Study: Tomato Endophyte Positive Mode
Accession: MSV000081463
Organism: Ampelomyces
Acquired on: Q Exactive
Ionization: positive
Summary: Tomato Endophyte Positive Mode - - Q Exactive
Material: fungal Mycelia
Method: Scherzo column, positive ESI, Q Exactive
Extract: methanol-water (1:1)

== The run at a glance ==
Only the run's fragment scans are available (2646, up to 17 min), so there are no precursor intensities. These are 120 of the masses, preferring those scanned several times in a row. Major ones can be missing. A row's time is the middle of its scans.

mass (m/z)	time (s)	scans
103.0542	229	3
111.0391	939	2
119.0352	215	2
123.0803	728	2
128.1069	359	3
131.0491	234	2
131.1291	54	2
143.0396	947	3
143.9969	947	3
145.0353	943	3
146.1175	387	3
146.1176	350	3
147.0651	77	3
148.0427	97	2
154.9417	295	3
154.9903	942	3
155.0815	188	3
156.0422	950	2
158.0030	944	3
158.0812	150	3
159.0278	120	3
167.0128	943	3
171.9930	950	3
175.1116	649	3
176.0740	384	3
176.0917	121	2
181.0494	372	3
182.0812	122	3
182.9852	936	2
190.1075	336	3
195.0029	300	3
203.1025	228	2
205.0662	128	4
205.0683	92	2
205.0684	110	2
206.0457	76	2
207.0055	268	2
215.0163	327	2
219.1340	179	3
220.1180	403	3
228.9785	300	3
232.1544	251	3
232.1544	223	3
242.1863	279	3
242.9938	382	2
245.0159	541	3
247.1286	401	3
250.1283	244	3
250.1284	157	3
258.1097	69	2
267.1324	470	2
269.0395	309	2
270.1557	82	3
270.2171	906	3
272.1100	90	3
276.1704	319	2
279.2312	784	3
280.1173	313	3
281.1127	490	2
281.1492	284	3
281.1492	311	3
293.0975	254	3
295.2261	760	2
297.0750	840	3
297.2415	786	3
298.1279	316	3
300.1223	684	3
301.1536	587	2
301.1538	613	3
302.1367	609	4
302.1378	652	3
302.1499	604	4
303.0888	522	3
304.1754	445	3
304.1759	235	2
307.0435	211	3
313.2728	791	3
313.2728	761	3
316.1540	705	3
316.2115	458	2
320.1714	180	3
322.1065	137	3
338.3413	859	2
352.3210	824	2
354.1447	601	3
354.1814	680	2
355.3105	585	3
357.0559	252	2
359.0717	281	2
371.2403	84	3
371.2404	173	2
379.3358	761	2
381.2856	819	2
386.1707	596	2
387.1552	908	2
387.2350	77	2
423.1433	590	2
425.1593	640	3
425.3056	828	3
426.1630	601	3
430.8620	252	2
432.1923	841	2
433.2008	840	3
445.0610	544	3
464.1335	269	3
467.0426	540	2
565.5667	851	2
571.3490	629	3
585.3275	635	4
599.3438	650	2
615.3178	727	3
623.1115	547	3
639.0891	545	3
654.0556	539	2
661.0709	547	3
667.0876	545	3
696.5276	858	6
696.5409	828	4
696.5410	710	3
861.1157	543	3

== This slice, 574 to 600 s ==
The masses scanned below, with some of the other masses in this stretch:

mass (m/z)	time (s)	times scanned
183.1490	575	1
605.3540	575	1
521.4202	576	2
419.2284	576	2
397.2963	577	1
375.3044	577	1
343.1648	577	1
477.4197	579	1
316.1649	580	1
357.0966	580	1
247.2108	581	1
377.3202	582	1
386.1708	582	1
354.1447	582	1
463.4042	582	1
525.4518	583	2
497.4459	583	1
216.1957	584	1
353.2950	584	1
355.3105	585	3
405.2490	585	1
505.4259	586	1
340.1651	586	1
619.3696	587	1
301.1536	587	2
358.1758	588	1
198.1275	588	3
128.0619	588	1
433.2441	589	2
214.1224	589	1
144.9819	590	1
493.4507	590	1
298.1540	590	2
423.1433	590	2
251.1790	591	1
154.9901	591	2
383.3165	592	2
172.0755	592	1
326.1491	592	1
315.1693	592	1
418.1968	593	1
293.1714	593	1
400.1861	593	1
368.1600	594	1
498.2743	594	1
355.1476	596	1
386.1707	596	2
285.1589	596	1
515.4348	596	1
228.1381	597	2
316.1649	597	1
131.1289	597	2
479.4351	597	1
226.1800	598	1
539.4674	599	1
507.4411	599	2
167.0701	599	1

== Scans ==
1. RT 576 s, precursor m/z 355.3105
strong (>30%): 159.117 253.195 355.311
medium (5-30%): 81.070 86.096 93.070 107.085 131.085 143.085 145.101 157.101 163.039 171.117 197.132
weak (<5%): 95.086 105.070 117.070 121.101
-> Best ion formula, uncertain: C24H39N2+. Confidence 0.70.
Peak formulas, by exact mass: 81.070: C6H9+; 86.096: C5H12N+; 93.070: C7H9+; 95.086: C7H11+; 105.070: C8H9+; 107.085: C8H11+; 117.070: C9H9+; 121.101: C9H13+; 131.085: C10H11+; 143.085: C11H11+; 145.101: C11H13+; 157.101: C12H13+ (C12H26N2 lost); 159.117: C12H15+ (C12H24N2 lost); 171.117: C13H15+ (C11H24N2 lost); 197.132: C15H17+ (C9H22N2 lost); 253.195: C19H25+ (C5H14N2 lost); 355.311: precursor

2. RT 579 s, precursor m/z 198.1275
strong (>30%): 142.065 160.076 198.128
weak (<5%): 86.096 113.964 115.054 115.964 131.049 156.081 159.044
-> Ion formula C14H16N+; adduct and structure open.

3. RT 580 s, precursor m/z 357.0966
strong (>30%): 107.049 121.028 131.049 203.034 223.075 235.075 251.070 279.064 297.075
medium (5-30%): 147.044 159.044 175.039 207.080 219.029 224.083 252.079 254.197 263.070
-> Neutral formula C19H16O7 ([M+H]+); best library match Butyrolactone II, SMILES Oc1ccc(C2=C(O)C(=O)OC2(Cc2ccc(O)cc2)C(=O)OC)cc1. Could also be COC(=O)C1(Cc2ccc(O)cc2)OC(=O)C(=O)C1c1ccc(O)cc1.
Peak formulas, by exact mass: 107.049: C7H7O+; 121.028: C7H5O2+; 131.049: C9H7O+; 147.044: C9H7O2+; 159.044: C10H7O2+ (C9H10O5 lost); 175.039: C10H7O3+ (C9H10O4 lost); 203.034: C11H7O4+ (C8H10O3 lost); 207.080: C15H11O+ (C4H6O6 lost); 219.029: C11H7O5+ (C8H10O2 lost); 223.075: C15H11O2+ (C4H6O5 lost); 224.083: C15H12O2+•; 235.075: C16H11O2+ (C3H6O5 lost); 251.070: C16H11O3+ (C3H6O4 lost); 252.079: C16H12O3+•; 263.070: C17H11O3+ (C2H6O4 lost); 279.064: C17H11O4+ (C2H6O3 lost)

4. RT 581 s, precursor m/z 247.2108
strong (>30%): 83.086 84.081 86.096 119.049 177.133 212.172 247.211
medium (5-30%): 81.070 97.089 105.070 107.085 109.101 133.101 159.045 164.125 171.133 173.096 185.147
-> No annotation.

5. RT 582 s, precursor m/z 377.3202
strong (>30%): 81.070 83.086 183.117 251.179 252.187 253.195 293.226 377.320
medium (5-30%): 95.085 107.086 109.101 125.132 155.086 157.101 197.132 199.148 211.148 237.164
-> Ion formula C28H41+; adduct and structure open. Confidence 0.94. Class: Steroids and steroid derivatives.
Structure candidates, most likely first: CC(C)C(C)C=CC(C)C1CCC2C3=CC=C4C=CCCC4(C)C3=CCC21C as [M+H]+ 0.10; 1alpha-hydroxyvitamin D2, C=C1C(=CC=C2CCCC3(C)C2CCC3C(C)C=CC(C)C(C)C)CC(O)CC1O as [M+H-2H2O]+ 0.03; something else 0.87
Peak formulas, by exact mass: 81.070: C6H9+; 83.086: C6H11+; 95.085: C7H11+; 107.086: C8H11+; 109.101: C8H13+; 125.132: C9H17+; 155.086: C12H11+; 157.101: C12H13+; 183.117: C14H15+ (C14H26 lost); 197.132: C15H17+ (C13H24 lost); 199.148: C15H19+ (C13H22 lost); 211.148: C16H19+ (C12H22 lost); 237.164: C18H21+ (C10H20 lost); 251.179: C19H23+ (C9H18 lost); 252.187: C19H24+•; 253.195: C19H25+ (C9H16 lost); 293.226: C22H29+ (C6H12 lost); 377.320: precursor

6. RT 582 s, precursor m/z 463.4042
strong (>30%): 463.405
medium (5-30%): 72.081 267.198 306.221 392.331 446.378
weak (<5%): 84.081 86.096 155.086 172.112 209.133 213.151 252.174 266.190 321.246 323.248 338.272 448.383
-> Best ion formula, uncertain: C32H51N2+. Confidence 0.76.
Peak formulas, by exact mass: 72.081: C4H10N+; 84.081: C5H10N+; 86.096: C5H12N+; 155.086: C12H11+; 172.112: C12H14N+; 209.133: C16H17+; 213.151: C15H19N+•; 252.174: C18H22N+; 266.190: C19H24N+ (C13H27N lost); 267.198: C19H25N+•; 306.221: C22H28N+ (C10H23N lost); 321.246: C23H31N+•; 323.248: C22H31N2+ (C10H20 lost); 338.272: C23H34N2+•; 392.331: C28H42N+ (C4H9N lost); 446.378: C32H48N+ (NH3 lost); 463.405: precursor

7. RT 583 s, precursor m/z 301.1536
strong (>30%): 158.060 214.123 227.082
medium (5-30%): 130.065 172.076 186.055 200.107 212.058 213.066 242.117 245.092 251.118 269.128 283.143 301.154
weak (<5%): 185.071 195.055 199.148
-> Best ion formula, uncertain: C17H21N2O3+. Confidence 0.53.
Peak formulas, by exact mass: 130.065: C9H8N+ (C8H13NO3 lost); 158.060: C10H8NO+ (C7H13NO2 lost); 172.076: C11H10NO+ (C6H11NO2 lost); 185.071: C11H9N2O+ (C6H12O2 lost); 186.055: C11H8NO2+ (C6H13NO lost); 199.148: C15H19+ (C2H2N2O3 lost); 200.107: C13H14NO+ (C4H7NO2 lost); 212.058: C12H8N2O2+•; 213.066: C12H9N2O2+ (C5H12O lost); 214.123: C14H16NO+ (C3H5NO2 lost); 227.082: C13H11N2O2+ (C4H10O lost); 242.117: C15H16NO2+ (C2H5NO lost); 245.092: C13H13N2O3+ (C4H8 lost); 251.118: C16H15N2O+; 269.128: C16H17N2O2+ (CH4O lost); 283.143: C17H19N2O2+ (H2O lost); 301.154: precursor

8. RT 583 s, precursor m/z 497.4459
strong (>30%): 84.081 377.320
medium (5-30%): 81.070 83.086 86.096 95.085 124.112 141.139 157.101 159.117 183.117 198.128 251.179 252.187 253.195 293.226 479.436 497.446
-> Precursor loses H2O to 479.436. Tentative formulas, best first: C33H57N2O+, score 0.87. Top candidate: [M+H]+ of C33H56N2O. Under C33H57N2O+: assigned ions: 479.436 C33H55N2+, 253.195 C19H25+, 251.179 C19H23+, 198.128 C14H16N+, 183.117 C14H15+, 159.117 C12H15+, 157.101 C12H13+, 141.139 C8H17N2+, 124.112 C8H14N+, 95.085 C7H11+, 86.096 C5H12N+, 84.081 C5H10N+, 83.086 C6H11+, 81.070 C6H9+.

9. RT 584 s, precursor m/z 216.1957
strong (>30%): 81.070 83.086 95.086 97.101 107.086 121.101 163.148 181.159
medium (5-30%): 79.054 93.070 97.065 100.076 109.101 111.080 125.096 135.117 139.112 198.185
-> Ion formula C12H26NO2+; adduct and structure open. Confidence 1.00.
Peak formulas, by exact mass: 79.054: C6H7+; 81.070: C6H9+; 83.086: C6H11+ (C6H15NO2 lost); 93.070: C7H9+; 95.086: C7H11+; 97.065: C6H9O+; 97.101: C7H13+ (C5H13NO2 lost); 100.076: C5H10NO+ (C7H16O lost); 107.086: C8H11+; 109.101: C8H13+; 111.080: C7H11O+; 121.101: C9H13+; 135.117: C10H15+; 139.112: C9H15O+; 163.148: C12H19+ (2 H2O + NH3 lost); 181.159: C12H21O+ (H2O + NH3 lost); 198.185: C12H24NO+ (H2O lost)

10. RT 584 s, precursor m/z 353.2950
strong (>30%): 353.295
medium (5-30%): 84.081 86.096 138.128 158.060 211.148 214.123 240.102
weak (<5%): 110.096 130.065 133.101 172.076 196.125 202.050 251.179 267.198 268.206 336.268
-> Ion formula C24H37N2+; adduct and structure open. Confidence 0.90.
Peak formulas, by exact mass: 84.081: C5H10N+; 86.096: C5H12N+; 110.096: C7H12N+; 130.065: C9H8N+; 133.101: C10H13+; 138.128: C9H16N+; 196.125: C15H16+•; 211.148: C16H19+ (C8H18N2 lost); 251.179: C19H23+ (C5H14N2 lost); 267.198: C19H25N+•; 268.206: C19H26N+ (C5H11N lost); 336.268: C24H34N+ (NH3 lost); 353.295: precursor

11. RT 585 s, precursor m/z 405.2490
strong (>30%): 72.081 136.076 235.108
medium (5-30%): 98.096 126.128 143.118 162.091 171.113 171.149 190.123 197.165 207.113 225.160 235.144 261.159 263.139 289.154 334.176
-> Best ion formula, uncertain: C21H33N4O4+. Confidence 0.68.
Peak formulas, by exact mass: 72.081: C4H10N+; 98.096: C6H12N+; 126.128: C8H16N+; 136.076: C8H10NO+; 143.118: C7H15N2O+; 162.091: C10H12NO+; 171.113: C8H15N2O2+; 171.149: C9H19N2O+; 190.123: C12H16NO+; 197.165: C11H21N2O+; 207.113: C11H15N2O2+ (C10H18N2O2 lost); 225.160: C12H21N2O2+ (C9H12N2O2 lost); 235.108: C12H15N2O3+ (C9H18N2O lost); 235.144: C13H19N2O2+ (C8H14N2O2 lost); 261.159: C15H21N2O2+ (C6H12N2O2 lost); 263.139: C14H19N2O3+ (C7H14N2O lost); 289.154: C16H21N2O3+ (C5H12N2O lost); 334.176: C17H24N3O4+ (C4H9N lost)

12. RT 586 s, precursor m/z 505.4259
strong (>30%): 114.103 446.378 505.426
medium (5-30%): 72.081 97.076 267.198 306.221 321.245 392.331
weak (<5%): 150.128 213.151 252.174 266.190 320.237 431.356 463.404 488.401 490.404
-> Tentative formulas, best first: C33H53N4+, score 0.54. Top candidate: [M+H]+ of C33H52N4. Under C33H53N4+: fragment formulas: 488.401 C33H50N3+, 463.404 C32H51N2+, 446.378 C32H48N+, 392.331 C28H42N+, 320.237 C23H30N+, 306.221 C22H28N+, 252.174 C18H22N+, 114.103 C5H12N3+, 97.076 C5H9N2+, 72.081 C4H10N+.

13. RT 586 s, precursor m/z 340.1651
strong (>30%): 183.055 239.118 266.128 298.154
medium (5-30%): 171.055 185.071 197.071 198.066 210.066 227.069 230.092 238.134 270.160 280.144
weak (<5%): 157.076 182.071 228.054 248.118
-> Best ion formula, uncertain: C19H22N3O3+. Confidence 0.55.
Peak formulas, by exact mass: 171.055: C10H7N2O+ (C9H15NO2 lost); 182.071: C11H8N3+ (C8H14O3 lost); 183.055: C11H7N2O+ (C8H15NO2 lost); 185.071: C11H9N2O+ (C8H13NO2 lost); 197.071: C12H9N2O+ (C7H13NO2 lost); 198.066: C11H8N3O+ (C8H14O2 lost); 210.066: C12H8N3O+ (C7H14O2 lost); 230.092: C12H12N3O2+ (C7H10O lost); 238.134: C15H16N3+ (C4H6O3 lost); 239.118: C15H15N2O+ (C4H7NO2 lost); 248.118: C16H14N3+ (C3H8O3 lost); 266.128: C16H16N3O+ (C3H6O2 lost); 270.160: C16H20N3O+ (C3H2O2 lost); 280.144: C17H18N3O+ (C2H4O2 lost); 298.154: C17H20N3O2+ (C2H2O lost)

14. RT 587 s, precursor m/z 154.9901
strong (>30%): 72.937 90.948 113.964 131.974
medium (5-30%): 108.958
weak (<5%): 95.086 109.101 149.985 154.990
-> Likely inorganic or metal-containing ion. Confidence 0.80.

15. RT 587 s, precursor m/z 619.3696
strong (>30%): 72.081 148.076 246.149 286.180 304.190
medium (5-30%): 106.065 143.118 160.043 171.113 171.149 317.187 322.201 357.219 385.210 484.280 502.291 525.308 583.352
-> Fragments with one fitting formula: 171.149 C9H19N2O+, 171.113 C8H15N2O2+, 143.118 C7H15N2O+, 106.065 C7H8N+, 72.081 C4H10N+. Tentative formulas, best first: C32H51N4O8+, score 0.39.

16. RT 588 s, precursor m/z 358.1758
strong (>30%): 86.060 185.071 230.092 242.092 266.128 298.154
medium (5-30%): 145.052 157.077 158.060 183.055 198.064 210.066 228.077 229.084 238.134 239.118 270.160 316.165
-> Ion C19H24N3O4+, likely [M+H]+ of C19H23N3O4; structure open. Confidence 0.77.
Structure candidates for C19H23N3O4 [M+H]+, most likely first: COC(=O)C(CC(C)C)N1CC(Oc2cccc3c2cnn3C)=CC1=O 0.08; protubonine A, CC(=O)N1c2ccccc2C2(O)CC3C(=O)NC(CC(C)C)C(=O)N3C12 0.04; something else 0.88
Peak formulas, by exact mass: 86.060: C4H8NO+; 157.077: C10H9N2+; 158.060: C10H8NO+; 183.055: C11H7N2O+ (C8H17NO3 lost); 185.071: C11H9N2O+ (C8H15NO3 lost); 198.064: C8H10N2O4+•; 210.066: C12H8N3O+ (C7H16O3 lost); 228.077: C12H10N3O2+ (C7H14O2 lost); 229.084: C12H11N3O2+•; 230.092: C12H12N3O2+ (C7H12O2 lost); 238.134: C15H16N3+ (C4H8O4 lost); 239.118: C15H15N2O+ (C4H9NO3 lost); 242.092: C13H12N3O2+ (C6H12O2 lost); 266.128: C16H16N3O+ (C3H8O3 lost); 270.160: C16H20N3O+ (C3H4O3 lost); 298.154: C17H20N3O2+ (C2H4O2 lost); 316.165: C17H22N3O3+ (C2H2O lost)

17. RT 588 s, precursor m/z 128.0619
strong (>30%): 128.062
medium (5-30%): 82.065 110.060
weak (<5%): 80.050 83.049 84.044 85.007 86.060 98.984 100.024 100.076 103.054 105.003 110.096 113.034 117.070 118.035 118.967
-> No annotation.

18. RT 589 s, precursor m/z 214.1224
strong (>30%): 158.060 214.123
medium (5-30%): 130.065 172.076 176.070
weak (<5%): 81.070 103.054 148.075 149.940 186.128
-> Ion formula C14H16NO+; adduct and structure open. Confidence 0.92.
Peak formulas, by exact mass: 130.065: C9H8N+ (C5H8O lost); 148.075: C9H10NO+ (C5H6 lost); 158.060: C10H8NO+ (C4H8 lost); 172.076: C11H10NO+ (C3H6 lost); 214.123: precursor

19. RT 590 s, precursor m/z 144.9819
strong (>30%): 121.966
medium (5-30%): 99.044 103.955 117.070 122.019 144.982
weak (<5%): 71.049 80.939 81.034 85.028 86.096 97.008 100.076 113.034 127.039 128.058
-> Likely inorganic or metal-containing ion. This scan alone may not settle the call. Confidence 0.78.

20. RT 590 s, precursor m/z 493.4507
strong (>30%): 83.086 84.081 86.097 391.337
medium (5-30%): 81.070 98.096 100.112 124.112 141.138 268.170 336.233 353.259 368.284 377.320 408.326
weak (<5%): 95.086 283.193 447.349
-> Tentative formulas, best first: C34H57N2+, score 0.55. Under C34H57N2+: fragment formulas: 391.337 C29H43+, 377.320 C28H41+, 141.138 C8H17N2+, 124.112 C8H14N+, 100.112 C6H14N+, 98.096 C6H12N+, 95.086 C7H11+, 86.097 C5H12N+, 84.081 C5H10N+, 83.086 C6H11+, 81.070 C6H9+.

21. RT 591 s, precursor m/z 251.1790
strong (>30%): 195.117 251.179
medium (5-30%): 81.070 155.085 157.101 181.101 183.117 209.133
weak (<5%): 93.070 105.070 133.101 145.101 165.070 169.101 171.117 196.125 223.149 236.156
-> Ion formula C19H23+; adduct and structure open. Confidence 0.99.
Peak formulas, by exact mass: 81.070: C6H9+ (C13H14 lost); 93.070: C7H9+ (C12H14 lost); 105.070: C8H9+ (C11H14 lost); 133.101: C10H13+ (C9H10 lost); 145.101: C11H13+ (C8H10 lost); 155.085: C12H11+ (C7H12 lost); 157.101: C12H13+ (C7H10 lost); 165.070: C13H9+ (C6H14 lost); 169.101: C13H13+ (C6H10 lost); 171.117: C13H15+ (C6H8 lost); 181.101: C14H13+ (C5H10 lost); 183.117: C14H15+ (C5H8 lost); 195.117: C15H15+ (C4H8 lost); 209.133: C16H17+ (C3H6 lost); 223.149: C17H19+ (C2H4 lost); 236.156: C18H20+•; 251.179: precursor

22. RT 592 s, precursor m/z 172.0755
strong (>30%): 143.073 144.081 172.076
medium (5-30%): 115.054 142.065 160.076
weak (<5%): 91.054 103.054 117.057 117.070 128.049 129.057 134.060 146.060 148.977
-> Ion formula C11H10NO+; adduct and structure open. Confidence 1.00.
Peak formulas, by exact mass: 91.054: C7H7+ (C4H3NO lost); 115.054: C9H7+ (C2H3NO lost); 117.070: C9H9+ (C2HNO lost); 142.065: C10H8N+ (CH2O lost); 143.073: C10H9N+•; 144.081: C10H10N+ (CO lost); 172.076: precursor

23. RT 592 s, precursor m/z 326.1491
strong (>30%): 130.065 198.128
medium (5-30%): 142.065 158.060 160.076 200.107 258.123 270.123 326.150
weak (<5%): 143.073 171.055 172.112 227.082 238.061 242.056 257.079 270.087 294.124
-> Ion C18H20N3O3+, likely [M+H]+ of C18H19N3O3; structure open. Confidence 0.95.
Peak formulas, by exact mass: 130.065: C9H8N+ (C9H12N2O3 lost); 142.065: C10H8N+ (C8H12N2O3 lost); 158.060: C10H8NO+ (C8H12N2O2 lost); 160.076: C10H10NO+ (C8H10N2O2 lost); 198.128: C14H16N+ (C4H4N2O3 lost); 200.107: C13H14NO+ (C5H6N2O2 lost); 238.061: C13H8N3O2+ (C5H12O lost); 258.123: C14H16N3O2+ (C4H4O lost); 270.123: C15H16N3O2+ (C3H4O lost); 326.150: precursor

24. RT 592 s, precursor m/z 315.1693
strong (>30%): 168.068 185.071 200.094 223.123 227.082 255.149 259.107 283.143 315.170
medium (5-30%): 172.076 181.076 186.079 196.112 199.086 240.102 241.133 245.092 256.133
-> Probably not a sample metabolite as such: calcium adduct ion, CaC12H27N4O3+. Confidence 0.69.

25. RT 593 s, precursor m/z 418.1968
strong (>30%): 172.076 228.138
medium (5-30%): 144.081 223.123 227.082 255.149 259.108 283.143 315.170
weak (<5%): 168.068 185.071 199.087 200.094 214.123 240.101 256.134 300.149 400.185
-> Ion C21H28N3O6+, likely [M+H]+ of C21H27N3O6; structure open. Confidence 0.77.
Peak formulas, by exact mass: 144.081: C10H10N+; 172.076: C11H10NO+; 223.123: C15H15N2+ (C6H13NO6 lost); 227.082: C13H11N2O2+ (C8H17NO4 lost); 228.138: C15H18NO+ (C6H10N2O5 lost); 255.149: C16H19N2O+ (C5H9NO5 lost); 259.108: C14H15N2O3+ (C7H13NO3 lost); 283.143: C17H19N2O2+ (C4H9NO4 lost); 315.170: C18H23N2O3+ (C3H5NO3 lost)

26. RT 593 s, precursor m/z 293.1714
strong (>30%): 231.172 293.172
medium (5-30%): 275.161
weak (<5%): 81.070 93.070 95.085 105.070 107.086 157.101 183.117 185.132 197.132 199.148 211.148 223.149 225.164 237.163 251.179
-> Best ion formula, uncertain: C15H26NaO4+. This spectrum alone may not be enough to confirm it. Confidence 0.64.
Peak formulas, by exact mass: 81.070: C6H9+; 95.085: C7H11+ (C8H15NaO4 lost); 183.117: C14H15+; 231.172: C14H24NaO+ (CH2O3 lost); 275.161: C15H24NaO3+ (H2O lost); 293.172: precursor

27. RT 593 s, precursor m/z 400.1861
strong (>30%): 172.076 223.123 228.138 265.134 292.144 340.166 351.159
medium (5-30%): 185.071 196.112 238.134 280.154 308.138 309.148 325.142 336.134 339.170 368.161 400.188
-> Ion C21H26N3O5+, likely [M+H]+ of C21H25N3O5; structure open. Confidence 0.74.
Peak formulas, by exact mass: 172.076: C11H10NO+; 185.071: C11H9N2O+; 196.112: C14H14N+; 223.123: C15H15N2+ (C6H11NO5 lost); 228.138: C15H18NO+ (C6H8N2O4 lost); 238.134: C15H16N3+ (C6H10O5 lost); 265.134: C17H17N2O+ (C4H9NO4 lost); 280.154: C15H22NO4+ (C6H4N2O lost); 292.144: C18H18N3O+ (C3H8O4 lost); 308.138: C18H18N3O2+ (C3H8O3 lost); 309.148: C20H21O3+ (CH5N3O2 lost); 325.142: C18H19N3O3+•; 336.134: C19H18N3O3+; 339.170: C20H23N2O3+ (CH3NO2 lost); 340.166: C19H22N3O3+ (C2H4O2 lost); 351.159: C20H21N3O3+•; 368.161: C20H22N3O4+ (CH4O lost); 400.188: precursor

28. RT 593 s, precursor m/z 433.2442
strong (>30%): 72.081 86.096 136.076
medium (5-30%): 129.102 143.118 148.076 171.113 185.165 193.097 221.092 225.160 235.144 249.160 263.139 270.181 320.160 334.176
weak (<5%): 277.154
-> Ion C22H33N4O5+, likely [M+H]+ of C22H32N4O5; structure open. Confidence 0.90. Class: Carboxylic acids and derivatives.
Structure candidates for C22H32N4O5 [M+H]+, most likely first: CC1NC(=O)C(Cc2ccc(O)cc2)NC(=O)C(C(C)C)NC(=O)C(C(C)C)NC1=O (in silico) 0.09; CC1NC(=O)C(C(C)C)NC(=O)C(C(C)C)NC(=O)C(Cc2ccc(O)cc2)NC1=O (in silico) 0.08; something else 0.83
Peak formulas, by exact mass: 72.081: C4H10N+; 86.096: C5H12N+; 129.102: C6H13N2O+; 136.076: C8H10NO+; 143.118: C7H15N2O+; 148.076: C9H10NO+; 171.113: C8H15N2O2+; 185.165: C10H21N2O+; 193.097: C10H13N2O2+; 221.092: C11H13N2O3+; 225.160: C12H21N2O2+; 235.144: C13H19N2O2+ (C9H14N2O3 lost); 249.160: C14H21N2O2+ (C8H12N2O3 lost); 263.139: C14H19N2O3+ (C8H14N2O2 lost); 270.181: C13H24N3O3+ (C9H9NO2 lost); 277.154: C15H21N2O3+ (C7H12N2O2 lost); 320.160: C16H22N3O4+ (C6H11NO lost); 334.176: C17H24N3O4+ (C5H9NO lost)

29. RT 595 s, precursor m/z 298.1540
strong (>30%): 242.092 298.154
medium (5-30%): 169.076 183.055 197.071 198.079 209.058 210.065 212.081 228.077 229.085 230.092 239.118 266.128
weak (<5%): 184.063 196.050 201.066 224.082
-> Likely metal adduct ion. Confidence 0.56.

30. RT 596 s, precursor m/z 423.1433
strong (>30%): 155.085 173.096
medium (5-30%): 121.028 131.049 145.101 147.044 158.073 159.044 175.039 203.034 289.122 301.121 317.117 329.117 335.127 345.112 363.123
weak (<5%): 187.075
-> Ion C24H23O7+, likely [M+H]+ of C24H22O7; structure open. Confidence 0.92.
Structure candidates, most likely first: Aspernolide E, COC(=O)C1(Cc2ccc3c(c2)C=CC(C)(C)O3)OC(=O)C(O)=C1c1ccc(O)cc1 as [M+H]+ 0.13; Butyrolactone III, COC(=O)C1(Cc2ccc(O)c(CC3OC3(C)C)c2)OC(=O)C(O)=C1c1ccc(O)cc1 as [M+H-H2O]+ 0.04; something else 0.83
Peak formulas, by exact mass: 121.028: C7H5O2+; 131.049: C9H7O+; 145.101: C11H13+; 147.044: C9H7O2+; 155.085: C12H11+; 158.073: C11H10O+•; 159.044: C10H7O2+; 173.096: C12H13O+; 175.039: C10H7O3+; 187.075: C12H11O2+; 203.034: C11H7O4+; 289.122: C20H17O2+ (C4H6O5 lost); 301.121: C21H17O2+ (C3H6O5 lost); 317.117: C21H17O3+ (C3H6O4 lost); 329.117: C22H17O3+ (C2H6O4 lost); 335.127: C21H19O4+ (C3H4O3 lost); 345.112: C22H17O4+ (C2H6O3 lost); 363.123: C22H19O5+ (C2H4O2 lost)

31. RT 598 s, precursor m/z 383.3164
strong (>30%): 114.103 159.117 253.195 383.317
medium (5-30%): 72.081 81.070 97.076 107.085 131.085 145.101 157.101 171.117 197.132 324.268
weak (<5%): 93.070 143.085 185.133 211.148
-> Fragments with one fitting formula: 171.117 C13H15+, 159.117 C12H15+, 157.101 C12H13+, 145.101 C11H13+, 143.085 C11H11+, 131.085 C10H11+, 114.103 C5H12N3+, 107.085 C8H11+, 97.076 C5H9N2+, 81.070 C6H9+, 72.081 C4H10N+. Tentative formulas, best first: C24H39N4+, score 0.45.

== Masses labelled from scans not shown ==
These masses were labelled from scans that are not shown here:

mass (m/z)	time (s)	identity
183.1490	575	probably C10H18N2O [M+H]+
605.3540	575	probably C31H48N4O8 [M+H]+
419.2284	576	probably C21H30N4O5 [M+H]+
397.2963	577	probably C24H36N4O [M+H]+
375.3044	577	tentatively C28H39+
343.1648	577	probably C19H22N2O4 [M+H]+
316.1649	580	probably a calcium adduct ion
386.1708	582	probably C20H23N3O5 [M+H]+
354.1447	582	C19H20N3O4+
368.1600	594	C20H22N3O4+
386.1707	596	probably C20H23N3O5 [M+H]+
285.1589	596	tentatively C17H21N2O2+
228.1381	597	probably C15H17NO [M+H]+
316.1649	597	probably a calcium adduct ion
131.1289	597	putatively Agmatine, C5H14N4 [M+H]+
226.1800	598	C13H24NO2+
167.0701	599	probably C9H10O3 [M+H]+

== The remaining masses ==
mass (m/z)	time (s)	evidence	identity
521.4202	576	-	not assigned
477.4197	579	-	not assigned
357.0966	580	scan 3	putatively Butyrolactone II or an isomer, C19H16O7 [M+H]+
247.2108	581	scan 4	not assigned
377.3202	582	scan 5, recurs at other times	C28H41+ (perhaps background, or a peak's tail)
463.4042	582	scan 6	tentatively C32H51N2+
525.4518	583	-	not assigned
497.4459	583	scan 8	not assigned
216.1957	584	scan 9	C12H26NO2+
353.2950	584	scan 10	C24H37N2+
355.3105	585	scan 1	tentatively C24H39N2+
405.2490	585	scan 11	tentatively C21H33N4O4+
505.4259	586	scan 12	not assigned
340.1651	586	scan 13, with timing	probably [M+H-H2O]+ of the molecule that gives 358.1758 (C19H23N3O4)
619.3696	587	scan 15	not assigned
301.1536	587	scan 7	tentatively C17H21N2O3+
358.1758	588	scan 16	probably C19H23N3O4 [M+H]+
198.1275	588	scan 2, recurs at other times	probably C14H16N+ (perhaps background, or a peak's tail)
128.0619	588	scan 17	not assigned
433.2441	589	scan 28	probably C22H32N4O5 [M+H]+
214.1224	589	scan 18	C14H16NO+
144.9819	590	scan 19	probably an inorganic or metal-containing ion
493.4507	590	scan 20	not assigned
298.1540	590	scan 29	probably a metal adduct ion
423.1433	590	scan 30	probably C24H22O7 [M+H]+
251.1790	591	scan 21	C19H23+
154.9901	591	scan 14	probably an inorganic or metal-containing ion
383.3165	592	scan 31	not assigned
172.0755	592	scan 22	C11H10NO+
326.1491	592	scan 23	probably C18H19N3O3 [M+H]+
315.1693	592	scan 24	probably a calcium adduct ion
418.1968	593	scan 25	probably C21H27N3O6 [M+H]+
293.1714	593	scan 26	tentatively C15H26NaO4+
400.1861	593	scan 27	probably C21H25N3O5 [M+H]+
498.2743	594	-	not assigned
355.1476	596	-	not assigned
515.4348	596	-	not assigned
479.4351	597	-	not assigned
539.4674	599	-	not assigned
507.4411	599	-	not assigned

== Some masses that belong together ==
- At 588 s, 2 masses probably come from one molecule, C19H23N3O4: 358.1758 [M+H]+ and 340.1651 [M+H-H2O]+.